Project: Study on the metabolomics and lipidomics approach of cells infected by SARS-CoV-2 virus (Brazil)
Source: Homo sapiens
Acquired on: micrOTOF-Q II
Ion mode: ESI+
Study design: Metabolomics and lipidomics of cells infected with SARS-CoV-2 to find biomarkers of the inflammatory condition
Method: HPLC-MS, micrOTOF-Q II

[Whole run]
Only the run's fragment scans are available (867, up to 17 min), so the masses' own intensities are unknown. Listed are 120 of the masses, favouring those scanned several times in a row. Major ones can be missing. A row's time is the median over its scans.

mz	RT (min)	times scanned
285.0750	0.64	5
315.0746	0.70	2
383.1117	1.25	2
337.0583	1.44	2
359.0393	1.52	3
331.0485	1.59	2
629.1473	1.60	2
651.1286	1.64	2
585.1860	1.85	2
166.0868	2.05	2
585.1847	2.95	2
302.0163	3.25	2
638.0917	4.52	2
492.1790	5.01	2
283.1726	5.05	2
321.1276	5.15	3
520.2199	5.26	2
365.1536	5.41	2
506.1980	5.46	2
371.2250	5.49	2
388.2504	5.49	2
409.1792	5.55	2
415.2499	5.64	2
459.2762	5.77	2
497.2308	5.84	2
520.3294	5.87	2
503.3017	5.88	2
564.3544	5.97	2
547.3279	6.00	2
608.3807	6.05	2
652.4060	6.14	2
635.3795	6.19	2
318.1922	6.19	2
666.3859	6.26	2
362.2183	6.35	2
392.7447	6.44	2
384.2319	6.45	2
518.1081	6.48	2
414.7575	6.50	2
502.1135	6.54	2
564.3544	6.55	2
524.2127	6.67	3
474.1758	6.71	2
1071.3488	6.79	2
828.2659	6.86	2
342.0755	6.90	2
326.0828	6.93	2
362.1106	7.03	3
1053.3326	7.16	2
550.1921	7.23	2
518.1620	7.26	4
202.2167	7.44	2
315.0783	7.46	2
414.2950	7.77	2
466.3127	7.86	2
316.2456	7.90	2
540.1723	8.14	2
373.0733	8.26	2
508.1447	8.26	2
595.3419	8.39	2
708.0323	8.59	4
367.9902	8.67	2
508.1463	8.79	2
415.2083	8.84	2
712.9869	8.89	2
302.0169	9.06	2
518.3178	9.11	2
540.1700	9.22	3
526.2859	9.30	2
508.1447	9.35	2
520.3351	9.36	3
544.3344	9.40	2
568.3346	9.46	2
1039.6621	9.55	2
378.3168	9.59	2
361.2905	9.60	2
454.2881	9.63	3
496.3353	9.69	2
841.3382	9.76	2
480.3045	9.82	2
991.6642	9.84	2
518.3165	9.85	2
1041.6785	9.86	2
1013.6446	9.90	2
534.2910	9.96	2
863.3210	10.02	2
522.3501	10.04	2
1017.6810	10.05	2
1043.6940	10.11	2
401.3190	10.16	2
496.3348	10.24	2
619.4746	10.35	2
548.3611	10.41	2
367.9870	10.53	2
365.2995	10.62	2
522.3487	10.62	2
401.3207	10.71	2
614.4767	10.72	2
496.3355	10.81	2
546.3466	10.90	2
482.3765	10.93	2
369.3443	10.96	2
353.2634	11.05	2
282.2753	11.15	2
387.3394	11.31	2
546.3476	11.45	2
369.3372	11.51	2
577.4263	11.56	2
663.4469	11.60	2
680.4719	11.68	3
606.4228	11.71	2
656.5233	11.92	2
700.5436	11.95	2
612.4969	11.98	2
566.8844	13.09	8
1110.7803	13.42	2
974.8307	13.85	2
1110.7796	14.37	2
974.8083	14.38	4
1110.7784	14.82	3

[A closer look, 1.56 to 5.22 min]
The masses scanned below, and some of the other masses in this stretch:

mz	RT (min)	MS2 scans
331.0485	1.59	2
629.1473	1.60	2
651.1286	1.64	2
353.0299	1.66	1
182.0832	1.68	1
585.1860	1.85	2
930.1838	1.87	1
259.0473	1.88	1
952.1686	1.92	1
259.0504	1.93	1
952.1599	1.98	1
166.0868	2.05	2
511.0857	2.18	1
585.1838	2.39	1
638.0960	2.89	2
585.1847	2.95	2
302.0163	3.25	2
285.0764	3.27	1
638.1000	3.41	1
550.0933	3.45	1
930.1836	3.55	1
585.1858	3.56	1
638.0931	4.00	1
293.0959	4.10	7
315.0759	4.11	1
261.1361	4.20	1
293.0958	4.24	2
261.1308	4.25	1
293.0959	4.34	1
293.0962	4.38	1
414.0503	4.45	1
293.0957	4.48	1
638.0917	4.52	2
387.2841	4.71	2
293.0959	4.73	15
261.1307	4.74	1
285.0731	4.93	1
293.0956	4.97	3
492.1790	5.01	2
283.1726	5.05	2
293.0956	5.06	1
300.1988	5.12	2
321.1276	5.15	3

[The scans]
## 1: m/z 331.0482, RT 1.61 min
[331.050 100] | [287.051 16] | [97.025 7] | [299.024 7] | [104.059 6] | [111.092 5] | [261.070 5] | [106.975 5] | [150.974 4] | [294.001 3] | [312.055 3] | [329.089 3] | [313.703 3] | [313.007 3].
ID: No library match. No confident formula. Mass differences fit CH4O to 299.024. By mass alone: 111.092 C6H11N2+.

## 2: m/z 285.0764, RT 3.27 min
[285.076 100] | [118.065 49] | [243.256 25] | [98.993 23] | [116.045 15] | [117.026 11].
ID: Best ion formula, uncertain: C16H14ClN2O+.

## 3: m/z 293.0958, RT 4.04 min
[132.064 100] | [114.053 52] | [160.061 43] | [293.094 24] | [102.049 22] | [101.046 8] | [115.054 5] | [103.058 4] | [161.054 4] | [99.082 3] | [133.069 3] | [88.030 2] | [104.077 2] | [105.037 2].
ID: [M+H]+ of C10H16N2O8: EDTA, O=C(O)CN(CCN(CC(=O)O)CC(=O)O)CC(=O)O.

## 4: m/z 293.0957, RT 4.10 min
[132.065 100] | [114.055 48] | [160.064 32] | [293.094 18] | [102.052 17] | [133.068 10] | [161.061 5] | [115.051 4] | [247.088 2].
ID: Likely EDTA, O=C(O)CN(CCN(CC(=O)O)CC(=O)O)CC(=O)O (C10H16N2O8, [M+H]+). Class: Carboxylic acids and derivatives. A better scan would help confirm this.
Fragment ions: 293.094: precursor; 132.065: C5H10NO3+; 114.055: C5H8NO2+
Candidates for C10H16N2O8 [M+H]+, with the chance of each: EDTA, O=C(O)CN(CCN(CC(=O)O)CC(=O)O)CC(=O)O: 0.88; none of these: 0.12

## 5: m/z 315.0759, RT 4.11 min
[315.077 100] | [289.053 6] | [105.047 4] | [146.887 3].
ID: Best ion formula, uncertain: C10H16N2NaO8+. A better scan would help confirm this.

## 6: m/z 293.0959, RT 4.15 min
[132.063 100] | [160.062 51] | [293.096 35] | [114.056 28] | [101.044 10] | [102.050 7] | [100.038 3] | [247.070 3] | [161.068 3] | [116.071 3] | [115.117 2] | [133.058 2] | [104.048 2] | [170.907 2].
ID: Composition C10H17N2O8+; not identified further. A better scan would help confirm this.

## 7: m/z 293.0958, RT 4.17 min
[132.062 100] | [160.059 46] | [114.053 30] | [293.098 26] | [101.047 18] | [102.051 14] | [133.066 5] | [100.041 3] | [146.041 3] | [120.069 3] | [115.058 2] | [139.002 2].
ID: Composition C10H17N2O8+; not identified further. A better scan would help confirm this.

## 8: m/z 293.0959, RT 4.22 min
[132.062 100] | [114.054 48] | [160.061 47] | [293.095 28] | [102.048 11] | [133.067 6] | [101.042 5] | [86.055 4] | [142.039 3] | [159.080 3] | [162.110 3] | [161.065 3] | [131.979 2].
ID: Composition C10H17N2O8+; not identified further. A better scan would help confirm this.

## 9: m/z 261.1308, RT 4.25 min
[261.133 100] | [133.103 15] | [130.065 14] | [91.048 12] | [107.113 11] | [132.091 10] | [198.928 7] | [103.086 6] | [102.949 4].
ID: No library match. No confident formula. By mass alone: 103.086 C4H11N2O+.

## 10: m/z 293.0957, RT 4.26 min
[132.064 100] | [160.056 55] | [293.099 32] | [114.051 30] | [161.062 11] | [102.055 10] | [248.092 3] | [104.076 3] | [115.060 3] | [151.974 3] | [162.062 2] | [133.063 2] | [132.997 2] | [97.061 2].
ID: Likely EDTA, O=C(O)CN(CCN(CC(=O)O)CC(=O)O)CC(=O)O (C10H16N2O8, [M+H]+). A better scan would help confirm this.
Fragment ions: 293.099: precursor; 132.064: C5H10NO3+; 102.055: C4H8NO2+
Candidates for C10H16N2O8 [M+H]+, with the chance of each: EDTA, O=C(O)CN(CCN(CC(=O)O)CC(=O)O)CC(=O)O: 0.88; none of these: 0.12

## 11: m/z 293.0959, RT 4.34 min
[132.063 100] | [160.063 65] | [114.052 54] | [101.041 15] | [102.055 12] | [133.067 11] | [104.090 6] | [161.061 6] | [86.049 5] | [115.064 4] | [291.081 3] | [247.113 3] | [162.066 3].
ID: Composition C10H17N2O8+; not identified further. A better scan would help confirm this.

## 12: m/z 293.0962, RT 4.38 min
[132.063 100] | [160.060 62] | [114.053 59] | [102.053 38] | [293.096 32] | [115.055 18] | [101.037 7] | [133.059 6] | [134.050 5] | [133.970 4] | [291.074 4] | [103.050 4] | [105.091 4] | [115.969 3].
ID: [M+H]+ of C10H16N2O8: EDTA, O=C(O)CN(CCN(CC(=O)O)CC(=O)O)CC(=O)O.

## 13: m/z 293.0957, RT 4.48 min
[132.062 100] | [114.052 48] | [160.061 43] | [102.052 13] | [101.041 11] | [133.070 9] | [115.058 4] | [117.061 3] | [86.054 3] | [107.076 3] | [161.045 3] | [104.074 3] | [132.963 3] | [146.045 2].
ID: Composition C10H17N2O8+; not identified further. A better scan would help confirm this.

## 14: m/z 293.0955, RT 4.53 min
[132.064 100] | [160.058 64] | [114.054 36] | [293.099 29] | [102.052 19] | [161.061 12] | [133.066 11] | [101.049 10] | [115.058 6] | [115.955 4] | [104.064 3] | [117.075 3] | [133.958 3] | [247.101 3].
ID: Tentatively EDTA, O=C(O)CN(CCN(CC(=O)O)CC(=O)O)CC(=O)O (C10H16N2O8, [M+H]+). A better scan would help confirm this.
Fragment ions: 293.099: precursor; 132.064: C5H10NO3+; 114.054: C5H8NO2+
Candidates for C10H16N2O8 [M+H]+, with the chance of each: EDTA, O=C(O)CN(CCN(CC(=O)O)CC(=O)O)CC(=O)O: 0.69; O=COCN(CCN(CC(=O)O)CC(=O)O)CC(=O)O: 0.04; O=CC(O)N(CCN(CC(=O)O)CC(=O)O)CC(=O)O: 0.04; none of these: 0.23

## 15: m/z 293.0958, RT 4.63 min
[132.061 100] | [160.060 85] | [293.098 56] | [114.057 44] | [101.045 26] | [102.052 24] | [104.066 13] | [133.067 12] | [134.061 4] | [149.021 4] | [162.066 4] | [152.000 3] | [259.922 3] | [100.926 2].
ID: Composition C10H17N2O8+; not identified further. A better scan would help confirm this.

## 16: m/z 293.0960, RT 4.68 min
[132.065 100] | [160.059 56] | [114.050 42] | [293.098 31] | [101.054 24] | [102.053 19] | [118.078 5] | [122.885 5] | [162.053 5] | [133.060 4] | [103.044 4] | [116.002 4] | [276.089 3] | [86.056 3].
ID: Tentatively EDTA, O=C(O)CN(CCN(CC(=O)O)CC(=O)O)CC(=O)O (C10H16N2O8, [M+H]+). A better scan would help confirm this.
Fragment ions: 293.098: precursor; 160.059: C6H10NO4+; 133.060: C4H9N2O3+; 132.065: C5H10NO3+
Candidates for C10H16N2O8 [M+H]+, with the chance of each: EDTA, O=C(O)CN(CCN(CC(=O)O)CC(=O)O)CC(=O)O: 0.57; none of these: 0.43

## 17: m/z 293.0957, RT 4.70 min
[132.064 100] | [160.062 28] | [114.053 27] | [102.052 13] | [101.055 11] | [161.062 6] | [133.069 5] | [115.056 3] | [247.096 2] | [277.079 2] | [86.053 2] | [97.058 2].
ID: Composition C10H17N2O8+; not identified further. A better scan would help confirm this.

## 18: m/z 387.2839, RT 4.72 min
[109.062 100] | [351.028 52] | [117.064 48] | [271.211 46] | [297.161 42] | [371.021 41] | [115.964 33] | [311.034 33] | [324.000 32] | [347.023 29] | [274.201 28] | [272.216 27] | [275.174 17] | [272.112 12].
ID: Best ion formula, uncertain: C25H39O3+. A better scan would help confirm this.

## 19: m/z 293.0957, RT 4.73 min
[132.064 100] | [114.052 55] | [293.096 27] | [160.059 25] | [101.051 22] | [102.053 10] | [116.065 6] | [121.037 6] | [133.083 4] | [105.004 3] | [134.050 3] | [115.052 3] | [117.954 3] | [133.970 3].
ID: Tentatively EDTA, O=C(O)CN(CCN(CC(=O)O)CC(=O)O)CC(=O)O (C10H16N2O8, [M+H]+). A better scan would help confirm this.
Fragment ions: 293.096: precursor; 160.059: C6H10NO4+; 132.064: C5H10NO3+
Candidates for C10H16N2O8 [M+H]+, with the chance of each: EDTA, O=C(O)CN(CCN(CC(=O)O)CC(=O)O)CC(=O)O: 0.70; O=CC(O)N(CCN(CC(=O)O)CC(=O)O)CC(=O)O: 0.04; CC(=O)ON(CCN(CC(=O)O)CC(=O)O)CC(=O)O: 0.04; O=COCN(CCN(CC(=O)O)CC(=O)O)CC(=O)O: 0.03; none of these: 0.19

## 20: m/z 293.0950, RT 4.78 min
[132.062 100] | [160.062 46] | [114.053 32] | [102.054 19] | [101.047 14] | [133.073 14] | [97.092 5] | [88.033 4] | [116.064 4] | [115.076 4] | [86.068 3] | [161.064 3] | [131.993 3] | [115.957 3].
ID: Best ion formula, uncertain: C10H17N2O8+. A better scan would help confirm this.

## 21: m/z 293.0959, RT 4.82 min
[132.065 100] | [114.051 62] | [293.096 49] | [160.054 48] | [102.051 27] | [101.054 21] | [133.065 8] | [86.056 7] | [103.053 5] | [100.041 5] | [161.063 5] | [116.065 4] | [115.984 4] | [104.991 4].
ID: Ion C10H17N2O8+, likely [M+H]+ of C10H16N2O8; structure open.

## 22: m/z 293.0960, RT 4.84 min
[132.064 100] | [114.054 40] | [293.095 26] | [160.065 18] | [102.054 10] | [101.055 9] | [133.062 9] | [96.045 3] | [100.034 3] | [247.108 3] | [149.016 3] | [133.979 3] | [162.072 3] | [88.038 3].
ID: Ion C10H17N2O8+, likely [M+H]+ of C10H16N2O8; structure open.
Fragment ions: 293.095: precursor; 132.064: C5H10NO3+; 114.054: C5H8NO2+; 102.054: C4H8NO2+

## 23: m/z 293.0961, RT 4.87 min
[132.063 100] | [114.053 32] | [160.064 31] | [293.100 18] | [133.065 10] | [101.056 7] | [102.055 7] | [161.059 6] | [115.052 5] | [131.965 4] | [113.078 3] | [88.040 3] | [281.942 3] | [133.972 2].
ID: Best ion formula, uncertain: C10H17N2O8+. A better scan would help confirm this.

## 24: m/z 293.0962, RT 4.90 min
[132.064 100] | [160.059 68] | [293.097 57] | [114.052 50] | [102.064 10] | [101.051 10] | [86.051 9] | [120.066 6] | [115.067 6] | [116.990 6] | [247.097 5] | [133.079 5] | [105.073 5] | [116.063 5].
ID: Likely EDTA, O=C(O)CN(CCN(CC(=O)O)CC(=O)O)CC(=O)O (C10H16N2O8, [M+H]+). Class: Carboxylic acids and derivatives. A better scan would help confirm this.
Fragment ions: 293.097: precursor; 160.059: C6H10NO4+ (*CCN(CC(=O)O)CC(=O)O); 132.064: C5H10NO3+; 120.066: C4H10NO3+
Candidates for C10H16N2O8 [M+H]+, with the chance of each: EDTA, O=C(O)CN(CCN(CC(=O)O)CC(=O)O)CC(=O)O: 0.70; O=CC(O)N(CCN(CC(=O)O)CC(=O)O)CC(=O)O: 0.05; none of these: 0.25

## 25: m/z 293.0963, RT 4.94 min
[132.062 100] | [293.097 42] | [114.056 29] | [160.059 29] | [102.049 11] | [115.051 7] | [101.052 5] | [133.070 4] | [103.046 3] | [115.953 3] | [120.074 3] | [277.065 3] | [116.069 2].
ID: Best ion formula, uncertain: C10H17N2O8+. A better scan would help confirm this.

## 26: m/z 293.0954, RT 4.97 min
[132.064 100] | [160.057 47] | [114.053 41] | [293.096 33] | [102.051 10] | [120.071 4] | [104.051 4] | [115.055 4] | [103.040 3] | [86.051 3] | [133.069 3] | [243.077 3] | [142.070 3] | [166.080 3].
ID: Tentatively EDTA, O=C(O)CN(CCN(CC(=O)O)CC(=O)O)CC(=O)O (C10H16N2O8, [M+H]+). A better scan would help confirm this.
Fragment ions: 293.096: precursor; 132.064: C5H10NO3+; 114.053: C5H8NO2+
Candidates for C10H16N2O8 [M+H]+, with the chance of each: EDTA, O=C(O)CN(CCN(CC(=O)O)CC(=O)O)CC(=O)O: 0.68; O=CC(O)N(CCN(CC(=O)O)CC(=O)O)CC(=O)O: 0.04; CC(=O)ON(CCN(CC(=O)O)CC(=O)O)CC(=O)O: 0.04; O=COCN(CCN(CC(=O)O)CC(=O)O)CC(=O)O: 0.03; none of these: 0.21

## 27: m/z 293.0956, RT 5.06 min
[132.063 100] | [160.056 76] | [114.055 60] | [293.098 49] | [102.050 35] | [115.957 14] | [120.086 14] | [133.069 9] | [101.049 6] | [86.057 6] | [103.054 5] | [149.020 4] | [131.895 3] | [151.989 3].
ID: Composition C10H17N2O8+; not identified further. A better scan would help confirm this.

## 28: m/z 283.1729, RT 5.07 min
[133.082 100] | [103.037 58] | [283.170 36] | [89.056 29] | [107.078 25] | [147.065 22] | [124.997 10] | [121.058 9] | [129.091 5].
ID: Composition C12H27O7+; not identified further. Much of the strong signal is not assigned to this ion.

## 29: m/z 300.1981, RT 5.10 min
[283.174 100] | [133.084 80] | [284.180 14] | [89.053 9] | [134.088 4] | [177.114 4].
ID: [M+NH4]+ of C12H26O7: Hexaethylene glycol, OCCOCCOCCOCCOCCOCCO. Class: Organooxygen compounds.
Fragment ions: 283.174: C12H27O7+ (NH3 lost); 133.084: C6H13O3+ (*CCOCCOCCO)
Candidates for C12H26O7 [M+NH4]+, with the chance of each: Hexaethylene glycol, OCCOCCOCCOCCOCCOCCO: 0.94; none of these: 0.06

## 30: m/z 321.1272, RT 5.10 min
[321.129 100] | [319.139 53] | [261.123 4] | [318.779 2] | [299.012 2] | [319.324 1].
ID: Elutes with scan 29, and the two masses fit one molecule, C12H26O7, as [M+NH4]+ there and [M+K]+ here. So this ion is probably C12H26KO7+.

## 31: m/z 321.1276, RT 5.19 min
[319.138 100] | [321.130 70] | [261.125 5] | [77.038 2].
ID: Elutes with scan 29, and the two masses fit one molecule, C12H26O7, as [M+NH4]+ there and [M+K]+ here. The ion is then C12H26KO7+.

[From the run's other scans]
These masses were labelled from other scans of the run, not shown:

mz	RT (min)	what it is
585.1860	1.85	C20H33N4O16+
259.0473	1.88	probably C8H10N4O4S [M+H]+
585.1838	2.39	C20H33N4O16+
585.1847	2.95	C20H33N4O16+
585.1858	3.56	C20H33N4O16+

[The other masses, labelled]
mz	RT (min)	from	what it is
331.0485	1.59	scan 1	not assigned
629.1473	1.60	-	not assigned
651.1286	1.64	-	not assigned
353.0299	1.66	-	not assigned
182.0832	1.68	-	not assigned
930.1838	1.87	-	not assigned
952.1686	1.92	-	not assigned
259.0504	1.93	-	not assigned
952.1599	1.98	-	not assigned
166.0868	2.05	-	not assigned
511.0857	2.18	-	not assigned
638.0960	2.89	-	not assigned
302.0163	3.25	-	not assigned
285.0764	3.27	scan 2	tentatively C16H14ClN2O+
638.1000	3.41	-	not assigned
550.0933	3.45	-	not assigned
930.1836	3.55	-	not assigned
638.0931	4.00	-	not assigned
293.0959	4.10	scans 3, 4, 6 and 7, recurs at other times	likely EDTA, C10H16N2O8 [M+H]+, usually a lab contaminant (perhaps background, or a peak's tail)
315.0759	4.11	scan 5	tentatively C10H16N2NaO8+
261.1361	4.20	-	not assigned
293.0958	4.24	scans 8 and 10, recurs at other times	likely EDTA, C10H16N2O8 [M+H]+, usually a lab contaminant (perhaps background, or a peak's tail)
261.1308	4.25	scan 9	not assigned
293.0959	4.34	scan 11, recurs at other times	probably C10H17N2O8+ (perhaps background, or a peak's tail)
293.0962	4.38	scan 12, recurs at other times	likely EDTA, C10H16N2O8 [M+H]+, usually a lab contaminant (perhaps background, or a peak's tail)
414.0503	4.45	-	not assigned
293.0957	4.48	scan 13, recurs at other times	probably C10H17N2O8+ (perhaps background, or a peak's tail)
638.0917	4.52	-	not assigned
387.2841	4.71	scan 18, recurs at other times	tentatively C25H39O3+ (perhaps background, or a peak's tail)
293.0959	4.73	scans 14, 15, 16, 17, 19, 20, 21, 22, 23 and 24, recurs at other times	likely EDTA, C10H16N2O8 [M+H]+, usually a lab contaminant (perhaps background, or a peak's tail)
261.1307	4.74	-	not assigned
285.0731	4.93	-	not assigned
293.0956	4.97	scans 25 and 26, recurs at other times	tentatively EDTA, C10H16N2O8 [M+H]+, usually a lab contaminant (perhaps background, or a peak's tail)
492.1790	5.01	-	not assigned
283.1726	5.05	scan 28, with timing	probably [M+H]+ of the molecule that gives 300.1988 (Hexaethylene glycol), usually a lab contaminant
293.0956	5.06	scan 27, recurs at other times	probably C10H17N2O8+ (perhaps background, or a peak's tail)
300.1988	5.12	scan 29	Hexaethylene glycol, C12H26O7 [M+NH4]+, usually a lab contaminant
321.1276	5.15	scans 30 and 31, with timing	probably [M+K]+ of the molecule that gives 300.1988 (Hexaethylene glycol), usually a lab contaminant

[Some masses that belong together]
- At 5.12 min, 3 masses probably come from one molecule, Hexaethylene glycol (C12H26O7), usually a lab contaminant: 300.1988 [M+NH4]+, 283.1726 [M+H]+ and 321.1276 [M+K]+.